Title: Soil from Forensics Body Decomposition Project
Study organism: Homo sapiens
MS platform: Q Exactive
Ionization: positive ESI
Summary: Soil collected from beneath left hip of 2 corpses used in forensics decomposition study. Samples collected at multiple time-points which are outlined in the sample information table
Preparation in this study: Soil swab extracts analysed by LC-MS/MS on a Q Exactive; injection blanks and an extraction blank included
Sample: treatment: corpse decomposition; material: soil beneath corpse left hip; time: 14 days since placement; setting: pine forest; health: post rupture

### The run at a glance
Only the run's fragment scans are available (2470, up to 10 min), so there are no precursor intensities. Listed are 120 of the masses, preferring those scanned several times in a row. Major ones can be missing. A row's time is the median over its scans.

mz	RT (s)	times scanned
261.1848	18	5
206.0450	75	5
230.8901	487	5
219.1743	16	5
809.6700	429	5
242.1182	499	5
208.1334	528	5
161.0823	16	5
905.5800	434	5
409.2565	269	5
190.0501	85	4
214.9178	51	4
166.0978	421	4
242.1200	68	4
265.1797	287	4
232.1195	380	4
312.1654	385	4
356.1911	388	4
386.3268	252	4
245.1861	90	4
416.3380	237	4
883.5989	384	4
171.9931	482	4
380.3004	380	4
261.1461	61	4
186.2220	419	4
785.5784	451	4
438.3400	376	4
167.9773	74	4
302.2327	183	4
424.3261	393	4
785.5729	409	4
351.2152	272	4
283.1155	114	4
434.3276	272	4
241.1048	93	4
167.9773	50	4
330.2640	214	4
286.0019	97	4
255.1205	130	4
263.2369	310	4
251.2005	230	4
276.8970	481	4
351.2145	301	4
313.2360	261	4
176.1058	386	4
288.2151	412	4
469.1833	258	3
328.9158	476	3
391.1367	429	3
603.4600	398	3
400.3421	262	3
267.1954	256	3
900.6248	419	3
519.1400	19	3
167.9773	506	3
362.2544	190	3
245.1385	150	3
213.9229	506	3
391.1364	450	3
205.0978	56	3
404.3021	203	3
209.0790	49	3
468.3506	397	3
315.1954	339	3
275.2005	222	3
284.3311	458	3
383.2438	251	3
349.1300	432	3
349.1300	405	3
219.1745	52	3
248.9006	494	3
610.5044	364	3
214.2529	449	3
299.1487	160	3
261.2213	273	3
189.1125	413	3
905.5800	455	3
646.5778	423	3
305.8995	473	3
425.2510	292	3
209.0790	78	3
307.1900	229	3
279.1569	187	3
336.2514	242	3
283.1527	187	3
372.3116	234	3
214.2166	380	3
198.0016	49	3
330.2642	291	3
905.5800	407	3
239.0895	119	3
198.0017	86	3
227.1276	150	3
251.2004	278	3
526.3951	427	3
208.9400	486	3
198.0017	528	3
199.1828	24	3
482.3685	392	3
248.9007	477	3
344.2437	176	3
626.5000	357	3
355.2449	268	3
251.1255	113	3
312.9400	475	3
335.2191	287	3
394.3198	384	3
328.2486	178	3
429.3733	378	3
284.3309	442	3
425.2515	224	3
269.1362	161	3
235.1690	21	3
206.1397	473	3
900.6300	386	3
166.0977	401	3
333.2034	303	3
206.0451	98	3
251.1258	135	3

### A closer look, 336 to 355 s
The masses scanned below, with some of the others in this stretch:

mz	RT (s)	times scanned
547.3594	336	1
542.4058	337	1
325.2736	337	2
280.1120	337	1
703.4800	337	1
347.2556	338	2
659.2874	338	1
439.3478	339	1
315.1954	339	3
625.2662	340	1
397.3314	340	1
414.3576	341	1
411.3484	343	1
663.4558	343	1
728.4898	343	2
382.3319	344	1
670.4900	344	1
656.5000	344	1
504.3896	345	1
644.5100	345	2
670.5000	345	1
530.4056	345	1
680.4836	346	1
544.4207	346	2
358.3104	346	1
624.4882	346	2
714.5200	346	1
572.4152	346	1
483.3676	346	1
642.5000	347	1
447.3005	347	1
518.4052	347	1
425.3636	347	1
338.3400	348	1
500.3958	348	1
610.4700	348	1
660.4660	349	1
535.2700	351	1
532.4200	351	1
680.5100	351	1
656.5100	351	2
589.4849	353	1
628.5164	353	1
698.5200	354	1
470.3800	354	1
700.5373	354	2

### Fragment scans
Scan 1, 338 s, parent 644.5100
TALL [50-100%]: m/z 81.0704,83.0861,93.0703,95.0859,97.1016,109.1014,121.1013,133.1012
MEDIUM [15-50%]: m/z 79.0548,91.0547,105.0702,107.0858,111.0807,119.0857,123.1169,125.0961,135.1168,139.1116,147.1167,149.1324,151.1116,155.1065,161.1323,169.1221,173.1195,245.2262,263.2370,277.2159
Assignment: Ion formula probably C36H70NO8+. (p = 0.60).
Fragment ions:
  m/z 277.2159 C18H29O2+
  m/z 263.2370 C18H31O+
  m/z 245.2262 C18H29+
  m/z 173.1195 C12H15N+•
  m/z 169.1221 C10H17O2+
  m/z 161.1323 C12H17+
  m/z 155.1065 C9H15O2+
  m/z 151.1116 C10H15O+
  m/z 149.1324 C11H17+
  m/z 147.1167 C11H15+
  m/z 139.1116 C9H15O+
  m/z 125.0961 C8H13O+
  m/z 123.1169 C9H15+
  m/z 119.0857 C9H11+
  m/z 111.0807 C7H11O+
  m/z 109.1014 C8H13+
  m/z 107.0858 C8H11+
  m/z 105.0702 C8H9+
  m/z 97.1016 C7H13+
  m/z 95.0859 C7H11+
  m/z 93.0703 C7H9+
  m/z 91.0547 C7H7+
  m/z 83.0861 C6H11+
  m/z 81.0704 C6H9+
  m/z 79.0548 C6H7+

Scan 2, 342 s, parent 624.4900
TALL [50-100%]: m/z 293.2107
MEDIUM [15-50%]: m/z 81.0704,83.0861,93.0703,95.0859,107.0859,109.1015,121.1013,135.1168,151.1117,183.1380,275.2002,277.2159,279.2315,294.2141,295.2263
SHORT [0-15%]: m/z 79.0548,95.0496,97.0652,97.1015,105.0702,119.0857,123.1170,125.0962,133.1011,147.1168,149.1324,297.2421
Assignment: Low-mass fragments fit 149.1324 C11H17+, 147.1168 C11H15+, 123.1170 C9H15+, 119.0857 C9H11+, 109.1015 C8H13+, 107.0859 C8H11+, 105.0702 C8H9+, 97.1015 C7H13+, 95.0859 C7H11+, 93.0703 C7H9+, 83.0861 C6H11+, 81.0704 C6H9+, 79.0548 C6H7+.

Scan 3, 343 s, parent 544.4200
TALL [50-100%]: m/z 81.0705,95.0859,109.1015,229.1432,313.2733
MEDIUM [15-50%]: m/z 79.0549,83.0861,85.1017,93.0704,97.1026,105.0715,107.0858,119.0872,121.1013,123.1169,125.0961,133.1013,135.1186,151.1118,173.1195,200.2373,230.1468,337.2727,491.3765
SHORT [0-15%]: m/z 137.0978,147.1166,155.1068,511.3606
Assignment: Composition C30H58NO7+; not identified further. (p = 0.99).
Fragment ions:
  m/z 491.3765 C30H51O5+
  m/z 337.2727 C21H37O3+
  m/z 313.2733 C19H37O3+
  m/z 229.1432 C12H21O4+
  m/z 200.2373 C13H30N+
  m/z 173.1195 C12H15N+•
  m/z 155.1068 C9H15O2+
  m/z 151.1118 C10H15O+
  m/z 147.1166 C11H15+
  m/z 125.0961 C8H13O+
  m/z 123.1169 C9H15+
  m/z 109.1015 C8H13+
  m/z 107.0858 C8H11+
  m/z 95.0859 C7H11+
  m/z 93.0704 C7H9+
  m/z 85.1017 C6H13+
  m/z 83.0861 C6H11+
  m/z 81.0705 C6H9+
  m/z 79.0549 C6H7+

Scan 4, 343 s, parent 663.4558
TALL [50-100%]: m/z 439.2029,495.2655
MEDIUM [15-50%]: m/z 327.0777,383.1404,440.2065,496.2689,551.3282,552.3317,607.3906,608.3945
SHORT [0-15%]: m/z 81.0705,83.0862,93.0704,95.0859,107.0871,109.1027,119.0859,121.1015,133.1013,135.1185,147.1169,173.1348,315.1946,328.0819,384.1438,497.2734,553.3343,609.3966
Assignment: Neutral formula C42H63O4P ([M+H]+); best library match Tris(2,4-di-tert-butylphenyl)phosphate, SMILES CC(C)(C)c1ccc(OP(=O)(Oc2ccc(C(C)(C)C)cc2C(C)(C)C)Oc2ccc(C(C)(C)C)cc2C(C)(C)C)c(C(C)(C)C)c1.
Fragment ions:
  m/z 607.3906 C38H56O4P+
  m/z 551.3282 C34H48O4P+
  m/z 495.2655 C30H40O4P+
  m/z 439.2029 C26H32O4P+
  m/z 383.1404 C22H24O4P+
  m/z 327.0777 C18H16O4P+

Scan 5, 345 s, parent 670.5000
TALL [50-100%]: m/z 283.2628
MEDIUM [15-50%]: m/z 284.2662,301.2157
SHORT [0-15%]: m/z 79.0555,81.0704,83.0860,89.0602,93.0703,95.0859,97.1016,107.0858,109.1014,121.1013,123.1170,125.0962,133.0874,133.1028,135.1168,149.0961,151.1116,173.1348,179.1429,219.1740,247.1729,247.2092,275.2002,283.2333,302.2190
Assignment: Low-mass fragments fit 123.1170 C9H15+, 109.1014 C8H13+, 107.0858 C8H11+, 95.0859 C7H11+, 93.0703 C7H9+, 89.0602 C4H9O2+, 83.0860 C6H11+, 81.0704 C6H9+.

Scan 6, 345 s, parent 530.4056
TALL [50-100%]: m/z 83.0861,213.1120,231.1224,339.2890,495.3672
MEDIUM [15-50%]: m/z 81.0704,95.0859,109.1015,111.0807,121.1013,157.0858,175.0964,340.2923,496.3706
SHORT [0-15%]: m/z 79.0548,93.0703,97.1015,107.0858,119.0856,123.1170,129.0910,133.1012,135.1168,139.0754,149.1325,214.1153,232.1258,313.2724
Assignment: Ion formula probably C29H56NO7+.
Fragment ions:
  m/z 495.3672 C29H51O6+
  m/z 339.2890 C21H39O3+
  m/z 313.2724 C19H37O3+
  m/z 231.1224 C11H19O5+
  m/z 213.1120 C11H17O4+
  m/z 175.0964 C8H15O4+
  m/z 157.0858 C8H13O3+
  m/z 149.1325 C11H17+
  m/z 139.0754 C8H11O2+
  m/z 129.0910 C7H13O2+
  m/z 123.1170 C9H15+
  m/z 119.0856 C9H11+
  m/z 111.0807 C7H11O+
  m/z 109.1015 C8H13+
  m/z 107.0858 C8H11+
  m/z 97.1015 C7H13+
  m/z 95.0859 C7H11+
  m/z 93.0703 C7H9+
  m/z 83.0861 C6H11+
  m/z 81.0704 C6H9+
  m/z 79.0548 C6H7+

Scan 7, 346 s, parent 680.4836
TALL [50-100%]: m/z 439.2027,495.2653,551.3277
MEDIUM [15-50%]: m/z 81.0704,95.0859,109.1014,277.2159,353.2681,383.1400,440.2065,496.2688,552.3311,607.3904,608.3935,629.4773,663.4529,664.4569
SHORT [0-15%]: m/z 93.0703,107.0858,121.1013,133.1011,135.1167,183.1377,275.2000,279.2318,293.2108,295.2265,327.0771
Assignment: Elutes with scan 4, and the two masses fit one molecule, C42H63O4P, as [M+H]+ there and [M+NH4]+ here. [M+NH4]+ of C42H63O4P; best candidate, uncertain: Tris(2,4-di-tert-butylphenyl)phosphate, CC(C)(C)c1ccc(OP(=O)(Oc2ccc(C(C)(C)C)cc2C(C)(C)C)Oc2ccc(C(C)(C)C)cc2C(C)(C)C)c(C(C)(C)C)c1. A better scan would help confirm this. (p = 0.62).
Fragment ions:
  m/z 663.4529 C42H64O4P+
  m/z 607.3904 C38H56O4P+
  m/z 551.3277 C34H48O4P+
  m/z 495.2653 C30H40O4P+
  m/z 439.2027 C26H32O4P+
  m/z 383.1400 C22H24O4P+
  m/z 327.0771 C18H16O4P+
  m/z 109.1014 C8H13+
  m/z 107.0858 C8H11+
  m/z 95.0859 C7H11+
  m/z 93.0703 C7H9+
  m/z 81.0704 C6H9+
Ranked candidates for C42H63O4P [M+NH4]+:
  Tris(2,4-di-tert-butylphenyl)phosphate, CC(C)(C)c1ccc(OP(=O)(Oc2ccc(C(C)(C)C)cc2C(C)(C)C)Oc2ccc(C(C)(C)C)cc2C(C)(C)C)c(C(C)(C)C)c1, p=62%
  none of these, p=38%

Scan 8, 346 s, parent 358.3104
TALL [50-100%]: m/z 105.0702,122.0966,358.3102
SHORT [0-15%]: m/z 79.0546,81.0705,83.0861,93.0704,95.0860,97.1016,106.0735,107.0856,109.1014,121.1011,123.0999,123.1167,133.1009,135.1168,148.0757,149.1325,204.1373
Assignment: C24H40NO+; most likely C24H39NO as [M+H]+. No structure assigned. (p = 0.94).
Fragment ions:
  m/z 358.3102 precursor
  m/z 148.0757 C9H10NO+
  m/z 122.0966 C8H12N+
  m/z 109.1014 C8H13+
  m/z 105.0702 C8H9+
  m/z 97.1016 C7H13+
  m/z 95.0860 C7H11+
  m/z 83.0861 C6H11+
  m/z 81.0705 C6H9+

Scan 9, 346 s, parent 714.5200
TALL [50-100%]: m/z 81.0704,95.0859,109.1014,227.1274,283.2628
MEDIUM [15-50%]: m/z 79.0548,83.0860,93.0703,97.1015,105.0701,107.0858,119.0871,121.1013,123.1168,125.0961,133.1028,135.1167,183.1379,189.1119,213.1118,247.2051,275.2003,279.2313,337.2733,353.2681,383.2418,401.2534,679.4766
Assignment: Ion formula probably C39H72NO10+.
Fragment ions:
  m/z 679.4766 C39H67O9+
  m/z 401.2534 C21H37O7+
  m/z 383.2418 C21H35O6+
  m/z 353.2681 C21H37O4+
  m/z 337.2733 C21H37O3+
  m/z 283.2628 C18H35O2+
  m/z 279.2313 C18H31O2+
  m/z 275.2003 C18H27O2+
  m/z 247.2051 C17H27O+
  m/z 227.1274 C12H19O4+
  m/z 213.1118 C11H17O4+
  m/z 189.1119 C9H17O4+
  m/z 183.1379 C11H19O2+
  m/z 125.0961 C8H13O+
  m/z 123.1168 C9H15+
  m/z 109.1014 C8H13+
  m/z 107.0858 C8H11+
  m/z 105.0701 C8H9+
  m/z 97.1015 C7H13+
  m/z 95.0859 C7H11+
  m/z 93.0703 C7H9+
  m/z 83.0860 C6H11+
  m/z 81.0704 C6H9+
  m/z 79.0548 C6H7+

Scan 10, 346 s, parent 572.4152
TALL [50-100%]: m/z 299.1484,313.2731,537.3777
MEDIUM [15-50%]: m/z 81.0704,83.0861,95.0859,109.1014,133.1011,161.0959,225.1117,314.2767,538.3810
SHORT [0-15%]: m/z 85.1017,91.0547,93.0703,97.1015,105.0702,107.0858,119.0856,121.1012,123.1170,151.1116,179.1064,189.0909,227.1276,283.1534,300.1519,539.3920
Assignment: Ion formula probably C31H58NO8+.
Fragment ions:
  m/z 537.3777 C31H53O7+
  m/z 313.2731 C19H37O3+
  m/z 299.1484 C15H23O6+
  m/z 283.1534 C15H23O5+
  m/z 227.1276 C12H19O4+
  m/z 225.1117 C12H17O4+
  m/z 189.0909 C12H13O2+
  m/z 179.1064 C11H15O2+
  m/z 161.0959 C11H13O+
  m/z 151.1116 C10H15O+
  m/z 123.1170 C9H15+
  m/z 119.0856 C9H11+
  m/z 109.1014 C8H13+
  m/z 107.0858 C8H11+
  m/z 105.0702 C8H9+
  m/z 97.1015 C7H13+
  m/z 95.0859 C7H11+
  m/z 93.0703 C7H9+
  m/z 91.0547 C7H7+
  m/z 85.1017 C6H13+
  m/z 83.0861 C6H11+
  m/z 81.0704 C6H9+

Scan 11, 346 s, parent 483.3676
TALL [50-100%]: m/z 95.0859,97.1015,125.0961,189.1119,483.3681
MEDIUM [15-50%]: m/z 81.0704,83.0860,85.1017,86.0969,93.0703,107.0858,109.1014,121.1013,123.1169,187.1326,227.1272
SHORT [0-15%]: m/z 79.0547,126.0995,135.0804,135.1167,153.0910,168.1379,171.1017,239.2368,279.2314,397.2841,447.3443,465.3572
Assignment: Formula only (level 4): ion C28H51O6+; adduct uncertain.
Fragment ions:
  m/z 483.3681 precursor
  m/z 465.3572 C28H49O5+
  m/z 279.2314 C18H31O2+
  m/z 239.2368 C16H31O+
  m/z 227.1272 C12H19O4+
  m/z 189.1119 C9H17O4+
  m/z 187.1326 C10H19O3+
  m/z 171.1017 C9H15O3+
  m/z 153.0910 C9H13O2+
  m/z 135.0804 C9H11O+
  m/z 125.0961 C8H13O+
  m/z 123.1169 C9H15+
  m/z 109.1014 C8H13+
  m/z 107.0858 C8H11+
  m/z 97.1015 C7H13+
  m/z 95.0859 C7H11+
  m/z 93.0703 C7H9+
  m/z 85.1017 C6H13+
  m/z 83.0860 C6H11+
  m/z 81.0704 C6H9+
  m/z 79.0547 C6H7+

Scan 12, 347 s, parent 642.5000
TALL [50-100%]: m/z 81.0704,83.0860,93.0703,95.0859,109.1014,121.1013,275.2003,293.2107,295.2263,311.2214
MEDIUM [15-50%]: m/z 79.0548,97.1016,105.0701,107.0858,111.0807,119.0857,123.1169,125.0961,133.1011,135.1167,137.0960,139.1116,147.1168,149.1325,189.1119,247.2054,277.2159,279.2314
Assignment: Low-mass fragments fit 149.1325 C11H17+, 147.1168 C11H15+, 123.1169 C9H15+, 119.0857 C9H11+, 109.1014 C8H13+, 107.0858 C8H11+, 105.0701 C8H9+, 97.1016 C7H13+, 95.0859 C7H11+, 93.0703 C7H9+, 83.0860 C6H11+, 81.0704 C6H9+, 79.0548 C6H7+.

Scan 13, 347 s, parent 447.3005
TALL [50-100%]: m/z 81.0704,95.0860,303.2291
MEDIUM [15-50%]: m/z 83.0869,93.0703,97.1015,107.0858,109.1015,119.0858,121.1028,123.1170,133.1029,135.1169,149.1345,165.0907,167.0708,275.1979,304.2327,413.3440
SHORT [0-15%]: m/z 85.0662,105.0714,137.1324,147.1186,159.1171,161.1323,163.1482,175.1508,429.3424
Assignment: Low-mass fragments fit 163.1482 C12H19+, 161.1323 C12H17+, 159.1171 C12H15+, 137.1324 C10H17+, 123.1170 C9H15+, 119.0858 C9H11+, 109.1015 C8H13+, 107.0858 C8H11+, 97.1015 C7H13+, 95.0860 C7H11+, 93.0703 C7H9+, 81.0704 C6H9+.

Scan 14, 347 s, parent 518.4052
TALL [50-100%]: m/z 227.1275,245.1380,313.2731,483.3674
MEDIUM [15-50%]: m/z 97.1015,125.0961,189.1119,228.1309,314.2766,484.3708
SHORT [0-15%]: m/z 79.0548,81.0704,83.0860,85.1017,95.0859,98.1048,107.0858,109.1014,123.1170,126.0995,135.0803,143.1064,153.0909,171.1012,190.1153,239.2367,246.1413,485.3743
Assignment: Ion formula probably C28H56NO7+.
Fragment ions:
  m/z 483.3674 C28H51O6+
  m/z 313.2731 C19H37O3+
  m/z 245.1380 C12H21O5+
  m/z 227.1275 C12H19O4+
  m/z 189.1119 C9H17O4+
  m/z 171.1012 C9H15O3+
  m/z 135.0803 C9H11O+
  m/z 125.0961 C8H13O+
  m/z 109.1014 C8H13+
  m/z 107.0858 C8H11+
  m/z 97.1015 C7H13+
  m/z 95.0859 C7H11+
  m/z 85.1017 C6H13+
  m/z 83.0860 C6H11+
  m/z 81.0704 C6H9+

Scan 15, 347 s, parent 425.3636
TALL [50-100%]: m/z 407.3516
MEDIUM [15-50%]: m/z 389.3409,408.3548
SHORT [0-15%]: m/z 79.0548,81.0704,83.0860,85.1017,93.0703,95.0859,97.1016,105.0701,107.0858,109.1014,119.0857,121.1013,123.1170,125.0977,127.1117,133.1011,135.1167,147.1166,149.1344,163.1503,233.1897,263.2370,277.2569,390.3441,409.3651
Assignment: Ion formula probably C26H49O4+. (p = 0.84).
Fragment ions:
  m/z 407.3516 C26H47O3+
  m/z 389.3409 C26H45O2+
  m/z 127.1117 C8H15O+
  m/z 123.1170 C9H15+
  m/z 109.1014 C8H13+
  m/z 107.0858 C8H11+
  m/z 97.1016 C7H13+
  m/z 95.0859 C7H11+
  m/z 93.0703 C7H9+
  m/z 85.1017 C6H13+
  m/z 83.0860 C6H11+
  m/z 81.0704 C6H9+

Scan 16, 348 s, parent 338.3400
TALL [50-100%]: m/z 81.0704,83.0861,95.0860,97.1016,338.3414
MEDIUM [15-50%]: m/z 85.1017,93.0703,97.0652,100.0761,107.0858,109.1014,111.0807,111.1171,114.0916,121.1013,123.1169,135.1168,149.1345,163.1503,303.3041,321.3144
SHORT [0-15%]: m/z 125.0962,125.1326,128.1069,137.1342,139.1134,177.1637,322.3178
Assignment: C22H44NO+; most likely C22H43NO as [M+H]+. No structure assigned. (p = 0.97). Class: Fatty Acyls.
Fragment ions:
  m/z 338.3414 precursor
  m/z 321.3144 C22H41O+
  m/z 303.3041 C22H39+
  m/z 177.1637 C13H21+
  m/z 128.1069 C7H14NO+
  m/z 125.1326 C9H17+
  m/z 125.0962 C8H13O+
  m/z 123.1169 C9H15+
  m/z 114.0916 C6H12NO+
  m/z 111.1171 C8H15+
  m/z 111.0807 C7H11O+
  m/z 109.1014 C8H13+
  m/z 107.0858 C8H11+
  m/z 100.0761 C5H10NO+
  m/z 97.1016 C7H13+
  m/z 97.0652 C6H9O+
  m/z 95.0860 C7H11+
  m/z 93.0703 C7H9+
  m/z 85.1017 C6H13+
  m/z 83.0861 C6H11+
  m/z 81.0704 C6H9+

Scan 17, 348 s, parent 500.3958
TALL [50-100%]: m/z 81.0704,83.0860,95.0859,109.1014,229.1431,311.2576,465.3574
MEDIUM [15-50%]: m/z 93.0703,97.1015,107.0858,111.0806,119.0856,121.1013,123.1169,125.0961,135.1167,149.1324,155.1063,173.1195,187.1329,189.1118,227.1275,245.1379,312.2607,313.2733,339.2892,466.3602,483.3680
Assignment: Ion formula probably C28H54NO6+. (p = 0.55).
Fragment ions:
  m/z 483.3680 C28H51O6+
  m/z 465.3574 C28H49O5+
  m/z 339.2892 C21H39O3+
  m/z 313.2733 C19H37O3+
  m/z 311.2576 C19H35O3+
  m/z 245.1379 C12H21O5+
  m/z 229.1431 C12H21O4+
  m/z 227.1275 C12H19O4+
  m/z 189.1118 C9H17O4+
  m/z 187.1329 C10H19O3+
  m/z 173.1195 C12H15N+•
  m/z 155.1063 C9H15O2+
  m/z 149.1324 C11H17+
  m/z 125.0961 C8H13O+
  m/z 123.1169 C9H15+
  m/z 119.0856 C9H11+
  m/z 111.0806 C7H11O+
  m/z 109.1014 C8H13+
  m/z 107.0858 C8H11+
  m/z 97.1015 C7H13+
  m/z 95.0859 C7H11+
  m/z 93.0703 C7H9+
  m/z 83.0860 C6H11+
  m/z 81.0704 C6H9+

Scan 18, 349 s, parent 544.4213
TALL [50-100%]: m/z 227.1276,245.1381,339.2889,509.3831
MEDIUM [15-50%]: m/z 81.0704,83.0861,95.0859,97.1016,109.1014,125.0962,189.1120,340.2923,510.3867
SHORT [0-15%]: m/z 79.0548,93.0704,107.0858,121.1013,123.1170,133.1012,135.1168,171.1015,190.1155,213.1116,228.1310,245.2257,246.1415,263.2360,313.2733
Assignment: Ion formula probably C30H58NO7+.
Fragment ions:
  m/z 509.3831 C30H53O6+
  m/z 339.2889 C21H39O3+
  m/z 313.2733 C19H37O3+
  m/z 263.2360 C18H31O+
  m/z 245.2257 C18H29+
  m/z 245.1381 C12H21O5+
  m/z 227.1276 C12H19O4+
  m/z 213.1116 C11H17O4+
  m/z 189.1120 C9H17O4+
  m/z 171.1015 C9H15O3+
  m/z 125.0962 C8H13O+
  m/z 123.1170 C9H15+
  m/z 109.1014 C8H13+
  m/z 107.0858 C8H11+
  m/z 97.1016 C7H13+
  m/z 95.0859 C7H11+
  m/z 93.0704 C7H9+
  m/z 83.0861 C6H11+
  m/z 81.0704 C6H9+
  m/z 79.0548 C6H7+

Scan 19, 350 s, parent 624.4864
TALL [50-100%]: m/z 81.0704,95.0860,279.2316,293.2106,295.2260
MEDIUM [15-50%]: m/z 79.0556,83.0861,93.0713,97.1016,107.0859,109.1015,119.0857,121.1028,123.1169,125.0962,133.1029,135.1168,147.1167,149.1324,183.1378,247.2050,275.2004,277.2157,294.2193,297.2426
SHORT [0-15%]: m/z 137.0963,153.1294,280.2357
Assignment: Low-mass fragments fit 149.1324 C11H17+, 147.1167 C11H15+, 123.1169 C9H15+, 119.0857 C9H11+, 109.1015 C8H13+, 107.0859 C8H11+, 97.1016 C7H13+, 95.0860 C7H11+, 83.0861 C6H11+, 81.0704 C6H9+.

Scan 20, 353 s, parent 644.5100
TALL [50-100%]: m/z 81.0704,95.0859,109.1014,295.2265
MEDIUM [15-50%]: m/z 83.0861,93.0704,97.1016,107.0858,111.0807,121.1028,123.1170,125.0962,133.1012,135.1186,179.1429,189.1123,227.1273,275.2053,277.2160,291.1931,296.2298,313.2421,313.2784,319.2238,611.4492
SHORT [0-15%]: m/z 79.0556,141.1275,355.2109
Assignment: Low-mass fragments fit 123.1170 C9H15+, 109.1014 C8H13+, 107.0858 C8H11+, 97.1016 C7H13+, 95.0859 C7H11+, 93.0704 C7H9+, 83.0861 C6H11+, 81.0704 C6H9+.

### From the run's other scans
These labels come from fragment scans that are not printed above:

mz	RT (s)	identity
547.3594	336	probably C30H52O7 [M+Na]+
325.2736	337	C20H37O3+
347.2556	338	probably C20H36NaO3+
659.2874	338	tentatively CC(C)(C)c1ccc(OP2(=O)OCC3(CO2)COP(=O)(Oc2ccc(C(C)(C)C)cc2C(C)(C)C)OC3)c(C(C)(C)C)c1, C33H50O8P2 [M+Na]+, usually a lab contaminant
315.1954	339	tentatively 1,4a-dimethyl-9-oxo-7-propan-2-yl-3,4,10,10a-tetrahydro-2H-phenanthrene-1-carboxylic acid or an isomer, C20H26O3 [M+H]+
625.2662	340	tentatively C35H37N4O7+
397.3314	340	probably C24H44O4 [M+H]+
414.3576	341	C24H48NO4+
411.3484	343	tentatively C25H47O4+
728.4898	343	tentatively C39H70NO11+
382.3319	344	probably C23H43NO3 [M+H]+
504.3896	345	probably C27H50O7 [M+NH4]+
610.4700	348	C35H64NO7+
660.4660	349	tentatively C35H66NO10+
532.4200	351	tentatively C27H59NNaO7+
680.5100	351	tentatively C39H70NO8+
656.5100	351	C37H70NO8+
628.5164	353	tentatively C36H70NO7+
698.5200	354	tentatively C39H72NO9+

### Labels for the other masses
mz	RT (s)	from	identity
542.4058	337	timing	probably [M+NH4]+ of the molecule that gives 547.3594 (C30H52O7)
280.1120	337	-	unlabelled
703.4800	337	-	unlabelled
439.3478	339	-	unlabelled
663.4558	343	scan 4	putatively Tris(2,4-di-tert-butylphenyl)phosphate, C42H63O4P [M+H]+, usually a lab contaminant
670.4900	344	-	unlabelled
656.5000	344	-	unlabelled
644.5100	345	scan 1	tentatively C36H70NO8+
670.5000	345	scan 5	unlabelled
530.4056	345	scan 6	tentatively C29H56NO7+
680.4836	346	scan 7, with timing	probably [M+NH4]+ of the molecule that gives 663.4558 (putatively Tris(2,4-di-tert-butylphenyl)phosphate), usually a lab contaminant
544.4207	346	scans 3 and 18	C30H58NO7+
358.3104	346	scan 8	probably C24H39NO [M+H]+
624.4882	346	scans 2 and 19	unlabelled
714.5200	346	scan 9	tentatively C39H72NO10+
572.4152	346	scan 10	tentatively C31H58NO8+
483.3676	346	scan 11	C28H51O6+
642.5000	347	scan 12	unlabelled
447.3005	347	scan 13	unlabelled
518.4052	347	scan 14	tentatively C28H56NO7+
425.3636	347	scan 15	tentatively C26H49O4+
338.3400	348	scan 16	probably C22H43NO [M+H]+
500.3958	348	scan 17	tentatively C28H54NO6+
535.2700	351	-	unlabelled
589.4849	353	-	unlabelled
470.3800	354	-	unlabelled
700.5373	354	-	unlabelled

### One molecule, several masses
- At 336 s, 2 masses probably come from one molecule, C30H52O7: 547.3594 [M+Na]+ and 542.4058 [M+NH4]+.
- At 343 s, 2 masses probably come from one molecule, putatively Tris(2,4-di-tert-butylphenyl)phosphate (C42H63O4P), usually a lab contaminant: 663.4558 [M+H]+ and 680.4836 [M+NH4]+.